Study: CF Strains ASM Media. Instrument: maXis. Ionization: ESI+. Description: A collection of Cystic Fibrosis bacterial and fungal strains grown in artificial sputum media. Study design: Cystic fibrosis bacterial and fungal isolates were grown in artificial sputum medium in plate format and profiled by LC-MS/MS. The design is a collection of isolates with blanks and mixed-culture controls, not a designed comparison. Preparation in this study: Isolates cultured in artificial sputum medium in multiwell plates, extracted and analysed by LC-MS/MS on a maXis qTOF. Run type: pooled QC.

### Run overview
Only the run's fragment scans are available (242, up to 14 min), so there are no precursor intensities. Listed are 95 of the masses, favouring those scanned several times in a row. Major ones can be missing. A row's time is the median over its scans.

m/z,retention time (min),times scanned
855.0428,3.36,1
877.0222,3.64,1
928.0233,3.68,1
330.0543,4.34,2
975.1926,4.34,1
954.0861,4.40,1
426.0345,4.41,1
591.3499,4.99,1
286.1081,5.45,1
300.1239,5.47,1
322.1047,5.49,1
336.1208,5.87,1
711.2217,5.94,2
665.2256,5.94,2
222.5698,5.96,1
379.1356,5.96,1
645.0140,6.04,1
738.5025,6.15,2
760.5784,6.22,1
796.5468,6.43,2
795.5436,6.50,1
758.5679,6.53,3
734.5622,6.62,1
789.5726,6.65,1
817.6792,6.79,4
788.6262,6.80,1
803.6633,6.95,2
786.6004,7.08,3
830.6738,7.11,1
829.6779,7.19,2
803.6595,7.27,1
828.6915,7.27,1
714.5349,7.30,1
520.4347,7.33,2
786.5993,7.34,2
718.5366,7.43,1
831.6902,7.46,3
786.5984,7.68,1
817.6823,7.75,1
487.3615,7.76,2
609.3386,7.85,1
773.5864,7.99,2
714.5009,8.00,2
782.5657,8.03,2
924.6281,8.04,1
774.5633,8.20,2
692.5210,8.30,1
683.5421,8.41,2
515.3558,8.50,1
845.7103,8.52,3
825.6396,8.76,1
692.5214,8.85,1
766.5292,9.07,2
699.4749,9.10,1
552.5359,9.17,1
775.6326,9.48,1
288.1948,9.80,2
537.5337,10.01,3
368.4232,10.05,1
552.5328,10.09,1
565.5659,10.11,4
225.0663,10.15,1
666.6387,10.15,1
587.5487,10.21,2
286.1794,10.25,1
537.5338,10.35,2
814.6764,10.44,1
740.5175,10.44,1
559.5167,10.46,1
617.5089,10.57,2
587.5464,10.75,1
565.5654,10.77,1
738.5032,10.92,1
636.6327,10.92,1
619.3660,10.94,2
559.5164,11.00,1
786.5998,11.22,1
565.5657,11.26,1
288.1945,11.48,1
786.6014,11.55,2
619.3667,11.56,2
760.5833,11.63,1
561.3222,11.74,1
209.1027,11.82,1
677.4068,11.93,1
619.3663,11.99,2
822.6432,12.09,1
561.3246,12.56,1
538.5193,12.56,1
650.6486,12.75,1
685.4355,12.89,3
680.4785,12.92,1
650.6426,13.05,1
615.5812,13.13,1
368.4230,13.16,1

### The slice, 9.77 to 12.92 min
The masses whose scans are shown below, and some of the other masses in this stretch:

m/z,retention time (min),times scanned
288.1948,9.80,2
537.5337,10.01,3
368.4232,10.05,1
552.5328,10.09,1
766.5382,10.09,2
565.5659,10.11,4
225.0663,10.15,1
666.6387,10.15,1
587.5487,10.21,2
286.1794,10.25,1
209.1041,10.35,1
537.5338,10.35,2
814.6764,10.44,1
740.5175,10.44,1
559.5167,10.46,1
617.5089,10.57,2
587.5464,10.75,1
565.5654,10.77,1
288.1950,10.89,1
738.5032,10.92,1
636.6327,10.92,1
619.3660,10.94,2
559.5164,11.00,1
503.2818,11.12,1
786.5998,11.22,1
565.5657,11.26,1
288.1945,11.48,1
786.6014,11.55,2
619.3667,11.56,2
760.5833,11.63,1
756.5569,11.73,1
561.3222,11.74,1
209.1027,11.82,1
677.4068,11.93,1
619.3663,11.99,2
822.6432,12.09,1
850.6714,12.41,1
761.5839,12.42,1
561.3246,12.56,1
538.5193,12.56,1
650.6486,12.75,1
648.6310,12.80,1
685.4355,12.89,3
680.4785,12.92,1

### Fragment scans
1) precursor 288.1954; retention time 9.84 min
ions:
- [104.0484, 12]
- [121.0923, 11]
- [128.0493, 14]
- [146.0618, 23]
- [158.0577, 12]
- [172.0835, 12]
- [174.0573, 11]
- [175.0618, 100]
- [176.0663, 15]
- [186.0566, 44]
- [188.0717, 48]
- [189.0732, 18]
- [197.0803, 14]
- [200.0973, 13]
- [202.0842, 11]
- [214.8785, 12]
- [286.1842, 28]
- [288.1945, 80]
Ion formula C18H26NO2+; adduct and structure open. This scan alone may not settle the call.

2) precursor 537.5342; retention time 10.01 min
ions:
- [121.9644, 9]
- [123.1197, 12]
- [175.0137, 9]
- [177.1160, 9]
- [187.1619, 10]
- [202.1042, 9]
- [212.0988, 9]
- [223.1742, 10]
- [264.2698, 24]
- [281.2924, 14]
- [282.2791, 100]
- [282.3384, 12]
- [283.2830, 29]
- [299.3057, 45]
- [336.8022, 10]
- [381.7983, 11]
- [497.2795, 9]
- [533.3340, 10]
Best ion formula, uncertain: C34H69N2O2+. Estimated probability 0.57.
Chance of each structure for C34H68N2O2 [M+H]+:
- N-[2-(hexadecanoylamino)ethyl]hexadecanamide, CCCCCCCCCCCCCCCC(=O)NCCNC(=O)CCCCCCCCCCCCCCC: 0.20
- 2-hexyl-N-[2-(2-hexyldecanoylamino)ethyl]decanamide, CCCCCCCCC(CCCCCC)C(=O)NCCNC(=O)C(CCCCCC)CCCCCCCC: 0.04
- something else: 0.76
Peaks:
- 264.2698 C18H34N+
- 282.2791 C18H36NO+
- 299.3057 C18H39N2O+

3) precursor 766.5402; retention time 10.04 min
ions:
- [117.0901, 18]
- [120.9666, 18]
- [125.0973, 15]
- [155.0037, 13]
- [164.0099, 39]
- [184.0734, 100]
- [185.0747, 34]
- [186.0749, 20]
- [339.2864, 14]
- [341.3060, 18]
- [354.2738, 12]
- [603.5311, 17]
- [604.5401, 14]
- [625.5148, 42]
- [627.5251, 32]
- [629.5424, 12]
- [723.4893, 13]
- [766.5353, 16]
Best ion formula, uncertain: C43H77NO8P+. Estimated probability 0.57. Class: Glycerophospholipids.
Peaks:
- 117.0901 C6H13O2+
- 125.0973 C8H13O+
- 164.0099 C4H7NO4P+
- 184.0734 C5H15NO4P+
- 186.0749 C8H12NO4+
- 341.3060 C21H41O3+
- 354.2738 C17H41NO4P+
- 766.5353 C43H77NO8P+ (precursor)

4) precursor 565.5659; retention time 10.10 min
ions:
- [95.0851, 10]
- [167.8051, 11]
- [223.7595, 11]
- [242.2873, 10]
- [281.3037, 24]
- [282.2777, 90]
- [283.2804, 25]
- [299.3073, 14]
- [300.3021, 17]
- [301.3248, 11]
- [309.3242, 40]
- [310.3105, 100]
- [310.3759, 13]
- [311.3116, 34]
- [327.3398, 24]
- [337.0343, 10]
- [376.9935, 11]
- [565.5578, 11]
Best ion formula, uncertain: C36H73N2O2+. Estimated probability 0.61.
Chance of each structure for C36H72N2O2 [M+H]+:
- N-[2-(hexadecanoylamino)ethyl]octadecanamide, CCCCCCCCCCCCCCCCCC(=O)NCCNC(=O)CCCCCCCCCCCCCCC: 0.20
- N-[4-(hexadecanoylamino)butyl]hexadecanamide, CCCCCCCCCCCCCCCC(=O)NCCCCNC(=O)CCCCCCCCCCCCCCC: 0.11
- something else: 0.69
Peaks:
- 95.0851 C7H11+
- 282.2777 C18H36NO+
- 299.3073 C18H39N2O+
- 309.3242 C20H41N2+
- 310.3105 C20H40NO+
- 327.3398 C20H43N2O+

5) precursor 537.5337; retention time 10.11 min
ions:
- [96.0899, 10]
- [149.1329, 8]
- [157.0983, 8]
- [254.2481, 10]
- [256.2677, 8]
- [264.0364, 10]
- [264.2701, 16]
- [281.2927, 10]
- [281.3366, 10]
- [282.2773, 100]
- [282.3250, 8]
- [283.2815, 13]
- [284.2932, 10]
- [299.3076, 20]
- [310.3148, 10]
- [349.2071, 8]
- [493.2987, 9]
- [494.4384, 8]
Best ion formula, uncertain: C34H69N2O2+. Estimated probability 0.57.
Chance of each structure for C34H68N2O2 [M+H]+:
- N-[2-(hexadecanoylamino)ethyl]hexadecanamide, CCCCCCCCCCCCCCCC(=O)NCCNC(=O)CCCCCCCCCCCCCCC: 0.37
- something else: 0.63
Peaks:
- 149.1329 C11H17+
- 157.0983 C7H13N2O2+
- 254.2481 C16H32NO+
- 264.2701 C18H34N+
- 282.2773 C18H36NO+
- 284.2932 C18H38NO+
- 299.3076 C18H39N2O+

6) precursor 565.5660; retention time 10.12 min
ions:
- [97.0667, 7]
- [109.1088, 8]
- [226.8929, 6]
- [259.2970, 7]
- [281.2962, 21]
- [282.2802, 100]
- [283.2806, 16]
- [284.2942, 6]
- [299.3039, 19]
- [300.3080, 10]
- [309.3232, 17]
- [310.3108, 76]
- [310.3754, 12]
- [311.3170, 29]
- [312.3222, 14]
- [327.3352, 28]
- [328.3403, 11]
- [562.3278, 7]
Likely N-[2-(hexadecanoylamino)ethyl]octadecanamide, CCCCCCCCCCCCCCCCCC(=O)NCCNC(=O)CCCCCCCCCCCCCCC or a close isomer (C36H72N2O2, [M+H]+). Estimated probability 0.74. Class: Fatty Acyls.
Peaks:
- 281.2962 C18H37N2+
- 282.2802 C18H36NO+
- 284.2942 C18H38NO+
- 299.3039 C18H39N2O+
- 310.3108 C20H40NO+
- 327.3352 C20H43N2O+

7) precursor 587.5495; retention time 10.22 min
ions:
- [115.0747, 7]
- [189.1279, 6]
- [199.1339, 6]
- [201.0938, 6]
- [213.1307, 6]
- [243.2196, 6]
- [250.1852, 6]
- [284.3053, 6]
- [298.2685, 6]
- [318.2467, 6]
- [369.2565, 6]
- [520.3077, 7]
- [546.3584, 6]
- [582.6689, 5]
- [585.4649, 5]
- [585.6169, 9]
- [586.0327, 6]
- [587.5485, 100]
Best ion formula, uncertain: C36H72N2NaO2+. Another ion of the same compound would help confirm this.

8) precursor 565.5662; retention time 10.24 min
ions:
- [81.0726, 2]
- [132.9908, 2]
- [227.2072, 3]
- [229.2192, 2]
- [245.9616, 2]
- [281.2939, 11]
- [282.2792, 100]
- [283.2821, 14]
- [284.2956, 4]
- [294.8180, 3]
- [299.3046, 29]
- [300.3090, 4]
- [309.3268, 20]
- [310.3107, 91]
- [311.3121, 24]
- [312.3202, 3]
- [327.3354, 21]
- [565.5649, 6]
Likely N-[2-(hexadecanoylamino)ethyl]octadecanamide, CCCCCCCCCCCCCCCCCC(=O)NCCNC(=O)CCCCCCCCCCCCCCC or a close isomer (C36H72N2O2, [M+H]+). Estimated probability 0.72.
Peaks:
- 281.2939 C18H37N2+
- 282.2792 C18H36NO+
- 284.2956 C18H38NO+
- 299.3046 C18H39N2O+
- 309.3268 C20H41N2+
- 310.3107 C20H40NO+
- 327.3354 C20H43N2O+
- 565.5649 C36H73N2O2+ (precursor)

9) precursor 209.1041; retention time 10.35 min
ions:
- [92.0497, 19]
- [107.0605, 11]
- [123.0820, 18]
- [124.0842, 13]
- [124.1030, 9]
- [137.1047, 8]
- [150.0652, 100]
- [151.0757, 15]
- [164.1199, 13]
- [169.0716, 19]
Best ion formula, uncertain: C9H13N4O2+. Estimated probability 0.80.
Peaks:
- 92.0497 C6H6N+ loss of C3H7N3O2
- 107.0605 C6H7N2+ loss of C3H6N2O2
- 150.0652 C7H8N3O+ loss of C2H5NO
- 169.0716 C6H9N4O2+ loss of C3H4

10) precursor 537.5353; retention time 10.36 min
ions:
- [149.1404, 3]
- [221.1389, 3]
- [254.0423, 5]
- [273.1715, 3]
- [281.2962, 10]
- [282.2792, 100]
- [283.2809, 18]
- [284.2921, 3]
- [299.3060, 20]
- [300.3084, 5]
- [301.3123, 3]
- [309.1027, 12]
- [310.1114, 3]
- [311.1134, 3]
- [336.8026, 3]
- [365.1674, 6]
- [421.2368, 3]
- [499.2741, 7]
[M+H]+ of C34H68N2O2; a weak lead is N-[2-(hexadecanoylamino)ethyl]hexadecanamide, CCCCCCCCCCCCCCCC(=O)NCCNC(=O)CCCCCCCCCCCCCCC or something close to it. Estimated probability 0.57.
Peaks:
- 281.2962 C18H37N2+
- 282.2792 C18H36NO+
- 299.3060 C18H39N2O+

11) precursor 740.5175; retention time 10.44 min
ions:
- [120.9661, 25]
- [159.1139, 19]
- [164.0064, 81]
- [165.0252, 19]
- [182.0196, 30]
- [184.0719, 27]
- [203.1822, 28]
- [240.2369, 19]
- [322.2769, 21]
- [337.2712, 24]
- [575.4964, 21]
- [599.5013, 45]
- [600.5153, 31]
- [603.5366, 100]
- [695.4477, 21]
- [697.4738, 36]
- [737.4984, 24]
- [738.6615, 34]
Ion formula C41H75NO8P+; adduct and structure open. Estimated probability 0.92. Class: Glycerophospholipids. This scan alone may not settle the call.
Peaks:
- 184.0719 C5H15NO4P+
- 322.2769 C20H36NO2+
- 337.2712 C21H37O3+
- 599.5013 C39H67O4+ loss of C2H8NO4P
- 603.5366 C39H71O4+ loss of C2H4NO4P

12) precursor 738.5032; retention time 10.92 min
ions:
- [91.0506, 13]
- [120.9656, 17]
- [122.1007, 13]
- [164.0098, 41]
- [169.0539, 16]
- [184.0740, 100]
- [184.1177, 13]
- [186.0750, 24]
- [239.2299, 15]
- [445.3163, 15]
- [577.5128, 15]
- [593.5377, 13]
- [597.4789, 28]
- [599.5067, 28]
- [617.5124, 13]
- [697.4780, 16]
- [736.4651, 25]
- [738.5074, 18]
Best ion formula, uncertain: C39H74NNaO8P+. Another ion of the same compound would help confirm this. Estimated probability 0.75.
Peaks:
- 617.5124 C37H70NaO5+ loss of C2H4NO3P
- 738.5074 C39H74NNaO8P+ (precursor)

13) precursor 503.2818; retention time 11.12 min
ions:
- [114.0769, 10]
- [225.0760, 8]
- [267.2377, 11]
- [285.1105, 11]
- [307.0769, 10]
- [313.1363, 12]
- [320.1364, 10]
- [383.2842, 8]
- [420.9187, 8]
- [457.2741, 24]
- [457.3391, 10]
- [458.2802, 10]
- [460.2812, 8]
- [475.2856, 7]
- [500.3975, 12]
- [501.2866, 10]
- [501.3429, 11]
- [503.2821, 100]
Mass differences fit CO to 475.2856, CH2O2 to 457.2741. No confident formula. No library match.

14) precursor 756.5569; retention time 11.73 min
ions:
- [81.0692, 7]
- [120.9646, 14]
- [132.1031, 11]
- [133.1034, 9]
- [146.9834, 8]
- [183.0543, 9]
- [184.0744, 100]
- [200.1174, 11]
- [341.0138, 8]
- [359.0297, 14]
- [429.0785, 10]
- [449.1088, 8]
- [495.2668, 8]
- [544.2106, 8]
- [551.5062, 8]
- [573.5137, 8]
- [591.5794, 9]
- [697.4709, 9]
Likely the lipid PC 34:3 (C42H78NO8P, [M+H]+). Estimated probability 0.74.
Peaks:
- 81.0692 C6H9+
- 132.1031 C6H14NO2+
- 146.9834 C4H4O4P+

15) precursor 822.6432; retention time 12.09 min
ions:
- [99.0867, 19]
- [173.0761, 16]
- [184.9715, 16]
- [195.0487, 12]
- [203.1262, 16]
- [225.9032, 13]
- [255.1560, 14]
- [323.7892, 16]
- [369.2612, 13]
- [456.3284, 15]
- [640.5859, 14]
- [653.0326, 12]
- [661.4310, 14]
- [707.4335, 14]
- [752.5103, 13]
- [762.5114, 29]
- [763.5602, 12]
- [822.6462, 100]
Best ion formula, uncertain: C46H89NNaO9+. Another ion of the same compound would help confirm this.

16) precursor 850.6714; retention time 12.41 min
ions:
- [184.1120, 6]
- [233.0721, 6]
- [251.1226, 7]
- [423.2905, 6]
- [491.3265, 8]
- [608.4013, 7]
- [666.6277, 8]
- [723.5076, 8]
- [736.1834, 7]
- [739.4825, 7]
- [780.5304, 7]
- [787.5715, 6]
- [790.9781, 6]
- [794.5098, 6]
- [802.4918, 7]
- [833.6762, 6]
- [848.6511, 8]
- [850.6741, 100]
Best ion formula, uncertain: C48H93NNaO9+. Another ion of the same compound would help confirm this.

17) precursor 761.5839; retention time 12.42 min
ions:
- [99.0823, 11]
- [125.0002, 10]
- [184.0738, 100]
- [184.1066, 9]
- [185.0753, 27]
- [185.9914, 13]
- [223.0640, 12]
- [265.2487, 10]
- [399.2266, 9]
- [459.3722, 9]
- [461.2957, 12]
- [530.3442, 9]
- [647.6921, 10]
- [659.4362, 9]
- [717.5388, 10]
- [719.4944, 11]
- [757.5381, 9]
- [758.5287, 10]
Best ion formula, uncertain: C41H82N2O8P+. Estimated probability 0.57.
Peaks:
- 125.0002 C2H6O4P+
- 184.0738 C5H15NO4P+
- 459.3722 C25H52N2O3P+
- 461.2957 C19H46N2O8P+
- 717.5388 C40H78O8P+ loss of CH4N2

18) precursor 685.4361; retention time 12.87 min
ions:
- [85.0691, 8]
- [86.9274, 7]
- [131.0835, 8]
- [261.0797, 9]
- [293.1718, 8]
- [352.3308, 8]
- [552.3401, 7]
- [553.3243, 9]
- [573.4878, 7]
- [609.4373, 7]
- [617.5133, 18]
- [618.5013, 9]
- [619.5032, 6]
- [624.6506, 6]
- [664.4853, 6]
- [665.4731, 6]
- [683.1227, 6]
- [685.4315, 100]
Ion formula C42H63NaO4P+; adduct and structure open. Another ion of the same compound would help confirm this.

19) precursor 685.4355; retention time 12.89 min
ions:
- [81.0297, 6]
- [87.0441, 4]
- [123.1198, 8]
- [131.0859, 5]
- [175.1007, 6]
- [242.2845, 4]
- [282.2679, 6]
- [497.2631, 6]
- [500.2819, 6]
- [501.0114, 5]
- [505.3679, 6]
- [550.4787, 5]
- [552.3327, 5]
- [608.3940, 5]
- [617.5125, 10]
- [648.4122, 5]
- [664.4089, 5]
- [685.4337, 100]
Ion formula C42H63NaO4P+; adduct and structure open. Another ion of the same compound would help confirm this.

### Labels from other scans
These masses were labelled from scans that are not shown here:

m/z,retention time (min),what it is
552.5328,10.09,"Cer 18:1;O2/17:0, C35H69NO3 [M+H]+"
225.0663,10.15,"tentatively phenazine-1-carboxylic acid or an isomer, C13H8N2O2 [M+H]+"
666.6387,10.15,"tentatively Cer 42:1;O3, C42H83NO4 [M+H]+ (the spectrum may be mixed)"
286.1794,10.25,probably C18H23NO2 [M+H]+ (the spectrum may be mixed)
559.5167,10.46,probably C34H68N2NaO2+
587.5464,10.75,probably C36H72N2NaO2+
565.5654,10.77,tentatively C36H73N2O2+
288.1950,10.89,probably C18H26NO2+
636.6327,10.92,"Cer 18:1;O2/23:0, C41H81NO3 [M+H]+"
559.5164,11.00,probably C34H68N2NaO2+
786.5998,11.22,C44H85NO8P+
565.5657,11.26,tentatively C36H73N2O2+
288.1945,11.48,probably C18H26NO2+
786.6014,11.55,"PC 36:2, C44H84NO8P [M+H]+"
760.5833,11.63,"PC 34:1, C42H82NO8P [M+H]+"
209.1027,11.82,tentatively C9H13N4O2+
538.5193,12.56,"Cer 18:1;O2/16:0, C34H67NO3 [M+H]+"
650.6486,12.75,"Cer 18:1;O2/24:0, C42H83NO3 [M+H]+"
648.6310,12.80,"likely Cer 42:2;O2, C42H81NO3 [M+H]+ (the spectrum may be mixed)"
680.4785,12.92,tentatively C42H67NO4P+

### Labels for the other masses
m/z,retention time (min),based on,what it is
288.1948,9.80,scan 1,probably C18H26NO2+
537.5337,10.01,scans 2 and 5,tentatively C34H69N2O2+
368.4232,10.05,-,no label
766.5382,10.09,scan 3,tentatively C43H77NO8P+
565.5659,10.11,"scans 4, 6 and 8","likely N-[2-(hexadecanoylamino)ethyl]octadecanamide or an isomer, C36H72N2O2 [M+H]+, usually a lab contaminant"
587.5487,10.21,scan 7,tentatively C36H72N2NaO2+
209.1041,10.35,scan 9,tentatively C9H13N4O2+
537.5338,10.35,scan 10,"tentatively N-[2-(hexadecanoylamino)ethyl]hexadecanamide or an isomer, C34H68N2O2 [M+H]+, usually a lab contaminant"
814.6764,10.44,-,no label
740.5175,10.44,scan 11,probably C41H75NO8P+
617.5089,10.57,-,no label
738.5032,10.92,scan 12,tentatively C39H74NNaO8P+
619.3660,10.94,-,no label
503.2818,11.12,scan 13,no label
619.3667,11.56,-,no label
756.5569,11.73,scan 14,"likely PC 34:3, C42H78NO8P [M+H]+"
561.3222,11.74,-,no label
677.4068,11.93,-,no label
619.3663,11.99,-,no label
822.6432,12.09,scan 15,tentatively C46H89NNaO9+
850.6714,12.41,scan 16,tentatively C48H93NNaO9+
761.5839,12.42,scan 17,tentatively C41H82N2O8P+
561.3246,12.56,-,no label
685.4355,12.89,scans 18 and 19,probably C42H63NaO4P+